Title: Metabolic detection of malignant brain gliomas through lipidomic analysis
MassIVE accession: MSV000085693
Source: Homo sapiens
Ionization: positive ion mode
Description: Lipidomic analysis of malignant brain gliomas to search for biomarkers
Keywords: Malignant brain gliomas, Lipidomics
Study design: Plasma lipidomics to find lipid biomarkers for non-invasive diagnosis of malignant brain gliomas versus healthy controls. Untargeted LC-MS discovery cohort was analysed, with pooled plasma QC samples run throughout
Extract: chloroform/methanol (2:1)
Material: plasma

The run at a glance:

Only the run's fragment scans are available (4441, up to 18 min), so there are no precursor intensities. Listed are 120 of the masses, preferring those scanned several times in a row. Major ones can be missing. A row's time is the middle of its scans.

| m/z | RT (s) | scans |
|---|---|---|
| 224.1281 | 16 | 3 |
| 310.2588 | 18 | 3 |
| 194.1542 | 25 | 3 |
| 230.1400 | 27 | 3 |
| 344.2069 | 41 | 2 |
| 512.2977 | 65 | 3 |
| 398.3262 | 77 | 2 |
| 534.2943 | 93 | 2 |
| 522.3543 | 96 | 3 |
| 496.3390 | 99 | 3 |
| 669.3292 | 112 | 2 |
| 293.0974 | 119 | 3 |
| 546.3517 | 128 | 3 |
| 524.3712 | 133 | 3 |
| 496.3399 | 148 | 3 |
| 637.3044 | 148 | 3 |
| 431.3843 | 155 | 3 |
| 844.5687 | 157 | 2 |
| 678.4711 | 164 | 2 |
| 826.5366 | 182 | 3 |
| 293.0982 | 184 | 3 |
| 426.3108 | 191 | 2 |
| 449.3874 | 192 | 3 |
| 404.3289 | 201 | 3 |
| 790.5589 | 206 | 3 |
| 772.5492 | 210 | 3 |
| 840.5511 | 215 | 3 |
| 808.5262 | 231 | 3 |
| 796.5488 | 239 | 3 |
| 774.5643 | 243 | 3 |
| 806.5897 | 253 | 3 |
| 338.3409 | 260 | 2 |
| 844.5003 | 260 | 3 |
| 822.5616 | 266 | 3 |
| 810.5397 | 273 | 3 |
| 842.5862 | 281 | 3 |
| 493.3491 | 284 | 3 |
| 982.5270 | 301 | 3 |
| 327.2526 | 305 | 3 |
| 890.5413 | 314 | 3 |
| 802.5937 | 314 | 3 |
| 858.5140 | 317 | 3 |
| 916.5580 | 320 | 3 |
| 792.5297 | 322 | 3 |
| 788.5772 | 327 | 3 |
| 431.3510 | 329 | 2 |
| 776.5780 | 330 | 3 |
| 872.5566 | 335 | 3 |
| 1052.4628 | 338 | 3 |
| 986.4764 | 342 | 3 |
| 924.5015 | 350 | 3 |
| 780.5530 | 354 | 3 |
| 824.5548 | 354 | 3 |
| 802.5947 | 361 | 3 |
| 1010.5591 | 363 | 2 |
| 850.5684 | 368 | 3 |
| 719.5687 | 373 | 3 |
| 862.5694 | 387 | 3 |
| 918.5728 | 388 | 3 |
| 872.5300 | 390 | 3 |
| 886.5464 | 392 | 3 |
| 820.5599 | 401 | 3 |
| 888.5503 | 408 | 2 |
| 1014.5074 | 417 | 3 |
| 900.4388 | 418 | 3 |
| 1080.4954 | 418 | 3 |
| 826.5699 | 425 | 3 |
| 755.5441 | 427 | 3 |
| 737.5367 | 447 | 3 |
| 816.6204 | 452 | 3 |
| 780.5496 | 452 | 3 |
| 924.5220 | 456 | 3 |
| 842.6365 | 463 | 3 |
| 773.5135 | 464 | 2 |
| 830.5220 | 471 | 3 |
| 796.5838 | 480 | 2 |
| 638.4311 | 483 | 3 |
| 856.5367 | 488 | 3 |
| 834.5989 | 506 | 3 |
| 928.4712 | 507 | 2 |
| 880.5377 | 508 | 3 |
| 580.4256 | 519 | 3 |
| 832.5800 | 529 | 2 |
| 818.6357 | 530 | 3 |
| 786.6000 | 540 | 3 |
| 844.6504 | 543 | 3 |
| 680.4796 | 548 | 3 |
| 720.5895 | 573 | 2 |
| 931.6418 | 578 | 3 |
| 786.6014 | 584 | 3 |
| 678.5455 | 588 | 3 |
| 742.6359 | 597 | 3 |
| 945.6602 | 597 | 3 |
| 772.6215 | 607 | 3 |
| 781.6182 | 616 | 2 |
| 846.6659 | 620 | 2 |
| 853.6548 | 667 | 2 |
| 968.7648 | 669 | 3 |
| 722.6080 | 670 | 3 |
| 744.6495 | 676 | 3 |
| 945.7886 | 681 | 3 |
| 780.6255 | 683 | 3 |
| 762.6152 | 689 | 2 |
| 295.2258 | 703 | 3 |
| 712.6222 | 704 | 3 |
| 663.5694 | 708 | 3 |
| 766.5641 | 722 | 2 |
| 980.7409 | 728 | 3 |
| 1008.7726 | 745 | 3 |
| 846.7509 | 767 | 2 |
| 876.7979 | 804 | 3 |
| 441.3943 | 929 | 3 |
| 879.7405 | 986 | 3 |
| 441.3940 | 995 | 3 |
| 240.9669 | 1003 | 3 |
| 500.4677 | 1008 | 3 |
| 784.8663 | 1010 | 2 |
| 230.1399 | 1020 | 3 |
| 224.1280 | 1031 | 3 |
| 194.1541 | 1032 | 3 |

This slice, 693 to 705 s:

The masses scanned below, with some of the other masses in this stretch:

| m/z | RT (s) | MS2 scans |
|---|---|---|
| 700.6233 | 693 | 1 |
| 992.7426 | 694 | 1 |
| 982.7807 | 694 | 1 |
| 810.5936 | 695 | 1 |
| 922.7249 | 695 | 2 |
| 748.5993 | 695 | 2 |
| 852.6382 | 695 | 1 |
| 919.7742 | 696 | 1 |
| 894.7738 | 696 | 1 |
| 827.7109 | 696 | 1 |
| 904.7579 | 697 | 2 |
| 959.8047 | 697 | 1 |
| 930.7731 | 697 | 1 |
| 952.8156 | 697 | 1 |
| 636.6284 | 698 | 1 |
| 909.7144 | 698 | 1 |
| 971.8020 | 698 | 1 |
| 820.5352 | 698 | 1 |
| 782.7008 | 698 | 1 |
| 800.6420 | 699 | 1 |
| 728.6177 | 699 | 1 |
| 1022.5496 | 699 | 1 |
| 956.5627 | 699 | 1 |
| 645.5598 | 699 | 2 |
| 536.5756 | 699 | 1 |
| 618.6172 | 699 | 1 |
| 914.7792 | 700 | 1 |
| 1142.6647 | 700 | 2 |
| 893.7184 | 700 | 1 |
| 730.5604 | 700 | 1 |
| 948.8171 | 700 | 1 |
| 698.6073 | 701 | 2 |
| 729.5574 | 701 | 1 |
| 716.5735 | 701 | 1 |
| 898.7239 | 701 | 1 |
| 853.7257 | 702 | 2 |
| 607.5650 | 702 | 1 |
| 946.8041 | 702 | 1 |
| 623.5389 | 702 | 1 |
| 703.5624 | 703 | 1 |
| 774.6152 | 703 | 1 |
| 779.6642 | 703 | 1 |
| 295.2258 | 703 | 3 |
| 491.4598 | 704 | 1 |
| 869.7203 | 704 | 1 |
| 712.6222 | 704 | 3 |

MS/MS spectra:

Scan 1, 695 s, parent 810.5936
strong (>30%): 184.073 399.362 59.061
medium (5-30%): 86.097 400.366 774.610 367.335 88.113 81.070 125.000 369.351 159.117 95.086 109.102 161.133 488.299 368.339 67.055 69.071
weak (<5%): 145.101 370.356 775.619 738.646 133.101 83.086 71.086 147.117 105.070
By mass alone: 161.133 C12H17+, 159.117 C12H15+, 109.102 C8H13+, 95.086 C7H11+, 88.113 C5H14N+, 86.097 C5H12N+, 81.070 C6H9+, 69.071 C5H9+, 67.055 C5H7+, 59.061 C2H7N2+. No formula scored well. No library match.

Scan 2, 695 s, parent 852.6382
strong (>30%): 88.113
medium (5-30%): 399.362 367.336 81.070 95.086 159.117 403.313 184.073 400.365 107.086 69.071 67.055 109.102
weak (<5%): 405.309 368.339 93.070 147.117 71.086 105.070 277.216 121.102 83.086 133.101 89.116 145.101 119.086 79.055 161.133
By mass alone: 159.117 C12H15+, 109.102 C8H13+, 107.086 C8H11+, 95.086 C7H11+, 88.113 C5H14N+, 81.070 C6H9+, 69.071 C5H9+, 67.055 C5H7+. No formula scored well. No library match.

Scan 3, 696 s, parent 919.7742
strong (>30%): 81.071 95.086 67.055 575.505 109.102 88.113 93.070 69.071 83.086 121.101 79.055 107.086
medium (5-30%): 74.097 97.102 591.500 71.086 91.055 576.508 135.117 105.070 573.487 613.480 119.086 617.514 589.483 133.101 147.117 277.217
Tentative composition C56H104NO8+. The selected precursor is its M+1 isotope peak.

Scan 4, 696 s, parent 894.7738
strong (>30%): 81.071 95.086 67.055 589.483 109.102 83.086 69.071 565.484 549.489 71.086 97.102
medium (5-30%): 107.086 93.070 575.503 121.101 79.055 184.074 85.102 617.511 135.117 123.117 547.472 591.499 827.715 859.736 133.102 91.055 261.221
Tentative composition C54H104NO8+.
Annotated peaks:
- 859.736 C54H99O7+
- 827.715 C53H95O6+
- 591.499 C37H67O5+
- 575.503 C37H67O4+
- 565.484 C35H65O5+
- 549.489 C35H65O4+
- 547.472 C35H63O4+
- 261.221 C18H29O+
- 135.117 C10H15+
- 133.102 C10H13+
- 123.117 C9H15+
- 121.101 C9H13+
- 109.102 C8H13+
- 107.086 C8H11+
- 97.102 C7H13+
- 95.086 C7H11+
- 93.070 C7H9+
- 91.055 C7H7+
- 85.102 C6H13+
- 83.086 C6H11+
- 81.071 C6H9+
- 79.055 C6H7+
- 71.086 C5H11+
- 69.071 C5H9+
- 67.055 C5H7+

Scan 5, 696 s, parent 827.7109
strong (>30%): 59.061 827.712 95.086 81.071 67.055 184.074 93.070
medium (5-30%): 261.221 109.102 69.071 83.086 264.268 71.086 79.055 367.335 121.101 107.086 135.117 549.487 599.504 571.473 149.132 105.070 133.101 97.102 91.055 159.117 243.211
By mass alone: 159.117 C12H15+, 149.132 C11H17+, 135.117 C10H15+, 133.101 C10H13+, 121.101 C9H13+, 109.102 C8H13+, 107.086 C8H11+, 105.070 C8H9+, 97.102 C7H13+, 95.086 C7H11+, 93.070 C7H9+, 91.055 C7H7+, 83.086 C6H11+, 81.071 C6H9+, 79.055 C6H7+, 71.086 C5H11+, 69.071 C5H9+, 67.055 C5H7+, 59.061 C2H7N2+. No formula scored well. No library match.

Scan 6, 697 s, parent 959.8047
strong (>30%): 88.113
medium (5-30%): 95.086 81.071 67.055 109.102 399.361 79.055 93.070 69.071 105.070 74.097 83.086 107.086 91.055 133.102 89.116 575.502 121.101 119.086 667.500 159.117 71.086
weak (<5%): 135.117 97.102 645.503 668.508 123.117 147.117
Tentative composition C58H107N2O8+. This ion alone may not settle the call.
Annotated peaks:
- 668.508 C38H70NO8+
- 645.503 C35H69N2O8+
- 159.117 C12H15+
- 147.117 C11H15+
- 135.117 C10H15+
- 133.102 C10H13+
- 123.117 C9H15+
- 121.101 C9H13+
- 119.086 C9H11+
- 109.102 C8H13+
- 107.086 C8H11+
- 105.070 C8H9+
- 97.102 C7H13+
- 95.086 C7H11+
- 93.070 C7H9+
- 91.055 C7H7+
- 88.113 C5H14N+
- 83.086 C6H11+
- 81.071 C6H9+
- 79.055 C6H7+
- 74.097 C4H12N+
- 71.086 C5H11+
- 69.071 C5H9+
- 67.055 C5H7+

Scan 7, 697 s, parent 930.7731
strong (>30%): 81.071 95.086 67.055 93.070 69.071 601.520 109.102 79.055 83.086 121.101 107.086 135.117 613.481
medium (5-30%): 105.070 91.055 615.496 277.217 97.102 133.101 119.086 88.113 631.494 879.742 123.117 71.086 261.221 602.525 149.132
Tentative composition C57H104NO8+.
Annotated peaks:
- 631.494 C39H67O6+
- 613.481 C39H65O5+
- 601.520 C39H69O4+
- 277.217 C18H29O2+
- 261.221 C18H29O+
- 149.132 C11H17+
- 135.117 C10H15+
- 133.101 C10H13+
- 123.117 C9H15+
- 121.101 C9H13+
- 119.086 C9H11+
- 109.102 C8H13+
- 107.086 C8H11+
- 105.070 C8H9+
- 97.102 C7H13+
- 95.086 C7H11+
- 93.070 C7H9+
- 91.055 C7H7+
- 83.086 C6H11+
- 81.071 C6H9+
- 79.055 C6H7+
- 71.086 C5H11+
- 69.071 C5H9+
- 67.055 C5H7+

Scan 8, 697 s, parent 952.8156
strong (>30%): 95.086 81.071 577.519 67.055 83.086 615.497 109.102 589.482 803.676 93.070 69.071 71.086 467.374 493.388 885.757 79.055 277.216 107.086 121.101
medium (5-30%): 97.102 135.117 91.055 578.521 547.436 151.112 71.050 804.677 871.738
By mass alone: 135.117 C10H15+, 121.101 C9H13+, 109.102 C8H13+, 107.086 C8H11+, 97.102 C7H13+, 95.086 C7H11+, 93.070 C7H9+, 91.055 C7H7+, 83.086 C6H11+, 81.071 C6H9+, 79.055 C6H7+, 71.086 C5H11+, 71.050 C4H7O+, 69.071 C5H9+, 67.055 C5H7+. Often a marker: 91.055 (benzyl or tropylium); isomers are possible. No formula scored well. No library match.

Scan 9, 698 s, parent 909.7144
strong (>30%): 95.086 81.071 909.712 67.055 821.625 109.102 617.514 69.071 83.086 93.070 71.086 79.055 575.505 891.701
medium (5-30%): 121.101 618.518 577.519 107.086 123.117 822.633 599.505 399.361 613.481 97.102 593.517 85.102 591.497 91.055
Tentative composition C55H98NaO8+.
Annotated peaks:
- 909.712 C55H98NaO8+ (precursor)
- 822.633 C50H87NaO7+•
- 821.625 C50H86NaO7+
- 123.117 C9H15+
- 121.101 C9H13+
- 109.102 C8H13+
- 107.086 C8H11+
- 97.102 C7H13+
- 95.086 C7H11+
- 93.070 C7H9+
- 91.055 C7H7+
- 85.102 C6H13+
- 83.086 C6H11+
- 81.071 C6H9+
- 79.055 C6H7+
- 71.086 C5H11+
- 69.071 C5H9+
- 67.055 C5H7+

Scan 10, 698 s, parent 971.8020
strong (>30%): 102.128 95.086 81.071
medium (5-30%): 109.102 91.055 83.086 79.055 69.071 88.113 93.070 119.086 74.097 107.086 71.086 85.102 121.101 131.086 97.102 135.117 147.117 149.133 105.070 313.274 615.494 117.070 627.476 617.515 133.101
Tentative composition C59H107N2O8+. This ion alone may not settle the call.
Annotated peaks:
- 627.476 C38H63N2O5+
- 615.494 C34H67N2O7+
- 313.274 C19H37O3+
- 149.133 C11H17+
- 147.117 C11H15+
- 135.117 C10H15+
- 133.101 C10H13+
- 131.086 C10H11+
- 121.101 C9H13+
- 119.086 C9H11+
- 117.070 C9H9+
- 109.102 C8H13+
- 107.086 C8H11+
- 105.070 C8H9+
- 102.128 C6H16N+
- 97.102 C7H13+
- 95.086 C7H11+
- 93.070 C7H9+
- 91.055 C7H7+
- 88.113 C5H14N+
- 85.102 C6H13+
- 83.086 C6H11+
- 81.071 C6H9+
- 79.055 C6H7+
- 74.097 C4H12N+
- 71.086 C5H11+
- 69.071 C5H9+

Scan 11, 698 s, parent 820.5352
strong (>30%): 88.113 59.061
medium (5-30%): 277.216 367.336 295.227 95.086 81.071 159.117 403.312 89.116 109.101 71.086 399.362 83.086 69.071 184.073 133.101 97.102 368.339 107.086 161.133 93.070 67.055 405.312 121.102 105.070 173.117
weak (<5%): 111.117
By mass alone: 161.133 C12H17+, 159.117 C12H15+, 133.101 C10H13+, 121.102 C9H13+, 109.101 C8H13+, 107.086 C8H11+, 105.070 C8H9+, 97.102 C7H13+, 95.086 C7H11+, 93.070 C7H9+, 88.113 C5H14N+, 83.086 C6H11+, 81.071 C6H9+, 71.086 C5H11+, 69.071 C5H9+, 67.055 C5H7+, 59.061 C2H7N2+. No formula scored well. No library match.

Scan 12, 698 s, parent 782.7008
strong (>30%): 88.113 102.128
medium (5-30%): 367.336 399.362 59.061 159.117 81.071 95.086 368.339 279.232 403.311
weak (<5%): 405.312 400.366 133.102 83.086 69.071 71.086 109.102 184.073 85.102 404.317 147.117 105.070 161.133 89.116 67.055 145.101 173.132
By mass alone: 159.117 C12H15+, 102.128 C6H16N+, 95.086 C7H11+, 88.113 C5H14N+, 81.071 C6H9+, 59.061 C2H7N2+. No formula scored well. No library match.

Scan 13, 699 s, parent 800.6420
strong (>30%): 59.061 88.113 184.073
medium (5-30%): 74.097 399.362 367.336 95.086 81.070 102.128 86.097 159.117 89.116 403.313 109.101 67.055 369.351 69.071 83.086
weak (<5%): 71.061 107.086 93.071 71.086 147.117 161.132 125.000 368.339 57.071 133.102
By mass alone: 159.117 C12H15+, 109.101 C8H13+, 102.128 C6H16N+, 95.086 C7H11+, 88.113 C5H14N+, 86.097 C5H12N+, 83.086 C6H11+, 81.070 C6H9+, 74.097 C4H12N+, 69.071 C5H9+, 67.055 C5H7+, 59.061 C2H7N2+. No formula scored well. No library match.

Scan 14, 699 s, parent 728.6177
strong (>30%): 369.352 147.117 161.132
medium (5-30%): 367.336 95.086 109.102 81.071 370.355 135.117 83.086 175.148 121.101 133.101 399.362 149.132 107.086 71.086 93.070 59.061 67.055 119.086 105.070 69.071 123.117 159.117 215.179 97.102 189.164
C46H82NO5+; most likely C46H78O5 as [M+NH4]+. No structure assigned.
Annotated peaks:
- 399.362 C28H47O+
- 369.352 C27H45+
- 367.336 C27H43+
- 215.179 C16H23+
- 189.164 C14H21+
- 175.148 C13H19+
- 161.132 C12H17+
- 159.117 C12H15+
- 149.132 C11H17+
- 147.117 C11H15+
- 135.117 C10H15+
- 133.101 C10H13+
- 123.117 C9H15+
- 121.101 C9H13+
- 119.086 C9H11+
- 109.102 C8H13+
- 107.086 C8H11+
- 105.070 C8H9+
- 97.102 C7H13+
- 95.086 C7H11+
- 93.070 C7H9+
- 83.086 C6H11+
- 81.071 C6H9+
- 71.086 C5H11+
- 69.071 C5H9+
- 67.055 C5H7+

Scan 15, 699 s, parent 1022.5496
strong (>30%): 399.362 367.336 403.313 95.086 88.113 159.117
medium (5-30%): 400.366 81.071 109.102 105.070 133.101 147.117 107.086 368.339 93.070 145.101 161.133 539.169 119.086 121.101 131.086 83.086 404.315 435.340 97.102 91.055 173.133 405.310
By mass alone: 173.133 C13H17+, 161.133 C12H17+, 159.117 C12H15+, 147.117 C11H15+, 145.101 C11H13+, 133.101 C10H13+, 131.086 C10H11+, 121.101 C9H13+, 119.086 C9H11+, 109.102 C8H13+, 107.086 C8H11+, 105.070 C8H9+, 97.102 C7H13+, 95.086 C7H11+, 93.070 C7H9+, 91.055 C7H7+, 88.113 C5H14N+, 83.086 C6H11+, 81.071 C6H9+. No formula scored well. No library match.

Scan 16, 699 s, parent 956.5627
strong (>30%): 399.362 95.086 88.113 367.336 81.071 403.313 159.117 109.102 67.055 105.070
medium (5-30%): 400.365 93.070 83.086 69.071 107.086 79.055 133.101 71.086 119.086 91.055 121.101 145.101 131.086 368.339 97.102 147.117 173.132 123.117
By mass alone: 159.117 C12H15+, 147.117 C11H15+, 145.101 C11H13+, 133.101 C10H13+, 131.086 C10H11+, 123.117 C9H15+, 121.101 C9H13+, 119.086 C9H11+, 109.102 C8H13+, 107.086 C8H11+, 105.070 C8H9+, 97.102 C7H13+, 95.086 C7H11+, 93.070 C7H9+, 91.055 C7H7+, 88.113 C5H14N+, 83.086 C6H11+, 81.071 C6H9+, 79.055 C6H7+, 71.086 C5H11+, 69.071 C5H9+, 67.055 C5H7+. Often a marker: 91.055 (benzyl or tropylium); isomers are possible. No formula scored well. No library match.

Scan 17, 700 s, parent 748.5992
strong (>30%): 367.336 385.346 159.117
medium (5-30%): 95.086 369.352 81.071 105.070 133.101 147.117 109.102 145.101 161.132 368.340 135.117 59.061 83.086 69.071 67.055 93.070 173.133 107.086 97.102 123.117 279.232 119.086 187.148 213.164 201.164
By mass alone: 173.133 C13H17+, 161.132 C12H17+, 159.117 C12H15+, 147.117 C11H15+, 145.101 C11H13+, 135.117 C10H15+, 133.101 C10H13+, 123.117 C9H15+, 119.086 C9H11+, 109.102 C8H13+, 107.086 C8H11+, 105.070 C8H9+, 97.102 C7H13+, 95.086 C7H11+, 93.070 C7H9+, 83.086 C6H11+, 81.071 C6H9+, 69.071 C5H9+, 67.055 C5H7+, 59.061 C2H7N2+. No formula scored well. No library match.

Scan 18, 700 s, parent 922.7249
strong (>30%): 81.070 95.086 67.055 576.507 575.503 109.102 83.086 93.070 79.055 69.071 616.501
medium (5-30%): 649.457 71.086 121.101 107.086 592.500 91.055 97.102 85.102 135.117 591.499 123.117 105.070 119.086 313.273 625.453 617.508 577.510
By mass alone: 135.117 C10H15+, 123.117 C9H15+, 121.101 C9H13+, 119.086 C9H11+, 109.102 C8H13+, 107.086 C8H11+, 105.070 C8H9+, 97.102 C7H13+, 95.086 C7H11+, 93.070 C7H9+, 91.055 C7H7+, 85.102 C6H13+, 83.086 C6H11+, 81.070 C6H9+, 79.055 C6H7+, 71.086 C5H11+, 69.071 C5H9+, 67.055 C5H7+. Often a marker: 91.055 (benzyl or tropylium); isomers are possible. No formula scored well. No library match.

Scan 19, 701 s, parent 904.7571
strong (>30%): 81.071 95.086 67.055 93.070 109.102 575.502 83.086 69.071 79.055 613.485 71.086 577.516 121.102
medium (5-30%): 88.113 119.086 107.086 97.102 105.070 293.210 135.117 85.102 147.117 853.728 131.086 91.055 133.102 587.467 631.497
The ion is C55H102NO8+.
Annotated peaks:
- 631.497 C39H67O6+
- 587.467 C37H63O5+
- 575.502 C37H67O4+
- 293.210 C18H29O3+
- 147.117 C11H15+
- 135.117 C10H15+
- 133.102 C10H13+
- 131.086 C10H11+
- 121.102 C9H13+
- 119.086 C9H11+
- 109.102 C8H13+
- 107.086 C8H11+
- 105.070 C8H9+
- 97.102 C7H13+
- 95.086 C7H11+
- 93.070 C7H9+
- 91.055 C7H7+
- 85.102 C6H13+
- 83.086 C6H11+
- 81.071 C6H9+
- 79.055 C6H7+
- 71.086 C5H11+
- 69.071 C5H9+
- 67.055 C5H7+

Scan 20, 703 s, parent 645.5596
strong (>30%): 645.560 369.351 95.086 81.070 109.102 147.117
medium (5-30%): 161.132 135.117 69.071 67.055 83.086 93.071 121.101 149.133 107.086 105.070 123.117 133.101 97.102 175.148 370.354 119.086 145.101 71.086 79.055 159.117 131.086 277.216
Probably CE 18:4, C45H72O2, as [M+H]+. This scan alone may not settle the call.
Annotated peaks:
- 645.560 C45H73O2+ (precursor)
- 369.351 C27H45+
- 277.216 C18H29O2+
- 175.148 C13H19+
- 161.132 C12H17+
- 159.117 C12H15+
- 149.133 C11H17+
- 147.117 C11H15+
- 145.101 C11H13+
- 135.117 C10H15+
- 133.101 C10H13+
- 131.086 C10H11+
- 123.117 C9H15+
- 121.101 C9H13+
- 119.086 C9H11+
- 109.102 C8H13+
- 107.086 C8H11+
- 105.070 C8H9+
- 97.102 C7H13+
- 95.086 C7H11+
- 93.071 C7H9+
- 83.086 C6H11+
- 81.070 C6H9+
- 79.055 C6H7+
- 71.086 C5H11+
- 69.071 C5H9+
- 67.055 C5H7+

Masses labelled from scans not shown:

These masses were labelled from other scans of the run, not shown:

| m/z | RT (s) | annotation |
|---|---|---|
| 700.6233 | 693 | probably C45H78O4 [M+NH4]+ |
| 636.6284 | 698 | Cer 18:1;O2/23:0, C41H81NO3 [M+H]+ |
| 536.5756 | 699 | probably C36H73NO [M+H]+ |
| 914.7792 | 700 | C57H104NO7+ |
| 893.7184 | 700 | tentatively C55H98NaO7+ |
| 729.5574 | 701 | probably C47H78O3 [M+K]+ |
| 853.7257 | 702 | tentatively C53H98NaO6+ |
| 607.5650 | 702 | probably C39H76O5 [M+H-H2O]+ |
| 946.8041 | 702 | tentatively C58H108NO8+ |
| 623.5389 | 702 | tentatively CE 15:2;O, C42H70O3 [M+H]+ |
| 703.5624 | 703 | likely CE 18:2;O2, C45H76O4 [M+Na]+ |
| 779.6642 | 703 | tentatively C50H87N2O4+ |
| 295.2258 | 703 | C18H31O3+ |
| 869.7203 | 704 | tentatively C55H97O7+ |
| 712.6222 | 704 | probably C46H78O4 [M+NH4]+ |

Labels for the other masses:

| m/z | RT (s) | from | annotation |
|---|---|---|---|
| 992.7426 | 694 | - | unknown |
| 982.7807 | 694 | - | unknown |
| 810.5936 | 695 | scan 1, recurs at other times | unknown (perhaps background, or a peak's tail) |
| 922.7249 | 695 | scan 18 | unknown |
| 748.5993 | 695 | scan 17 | unknown |
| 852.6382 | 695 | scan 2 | unknown |
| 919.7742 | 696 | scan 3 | perhaps an isotope peak of C56H104NO8+ |
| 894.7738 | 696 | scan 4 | tentatively C54H104NO8+ |
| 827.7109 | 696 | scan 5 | unknown |
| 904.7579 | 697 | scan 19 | C55H102NO8+ |
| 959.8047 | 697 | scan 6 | tentatively C58H107N2O8+ |
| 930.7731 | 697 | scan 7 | tentatively C57H104NO8+ |
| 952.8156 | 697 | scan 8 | unknown |
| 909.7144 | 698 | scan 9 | tentatively C55H98NaO8+ |
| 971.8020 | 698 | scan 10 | tentatively C59H107N2O8+ |
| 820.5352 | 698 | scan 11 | unknown |
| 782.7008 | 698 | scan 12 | unknown |
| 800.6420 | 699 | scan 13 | unknown |
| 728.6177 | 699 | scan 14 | probably C46H78O5 [M+NH4]+ |
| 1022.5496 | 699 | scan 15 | unknown |
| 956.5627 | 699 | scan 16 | unknown |
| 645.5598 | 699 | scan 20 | likely CE 18:4, C45H72O2 [M+H]+ |
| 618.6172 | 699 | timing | probably [M+H-H2O]+ of the molecule that gives 636.6284 (Cer 18:1;O2/23:0) |
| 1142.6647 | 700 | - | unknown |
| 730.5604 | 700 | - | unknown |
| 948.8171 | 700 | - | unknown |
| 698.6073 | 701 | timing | probably [M+NH4]+ of the molecule that gives 703.5624 (likely CE 18:2;O2) |
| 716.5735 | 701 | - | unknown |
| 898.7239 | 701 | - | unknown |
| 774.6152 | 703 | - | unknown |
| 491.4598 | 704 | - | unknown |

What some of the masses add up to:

- At 698 s, 2 masses probably come from one molecule, Cer 18:1;O2/23:0 (C41H81NO3): 636.6284 [M+H]+ and 618.6172 [M+H-H2O]+.
- At 703 s, 2 masses probably come from one molecule, likely CE 18:2;O2 (C45H76O4): 703.5624 [M+Na]+ and 698.6073 [M+NH4]+.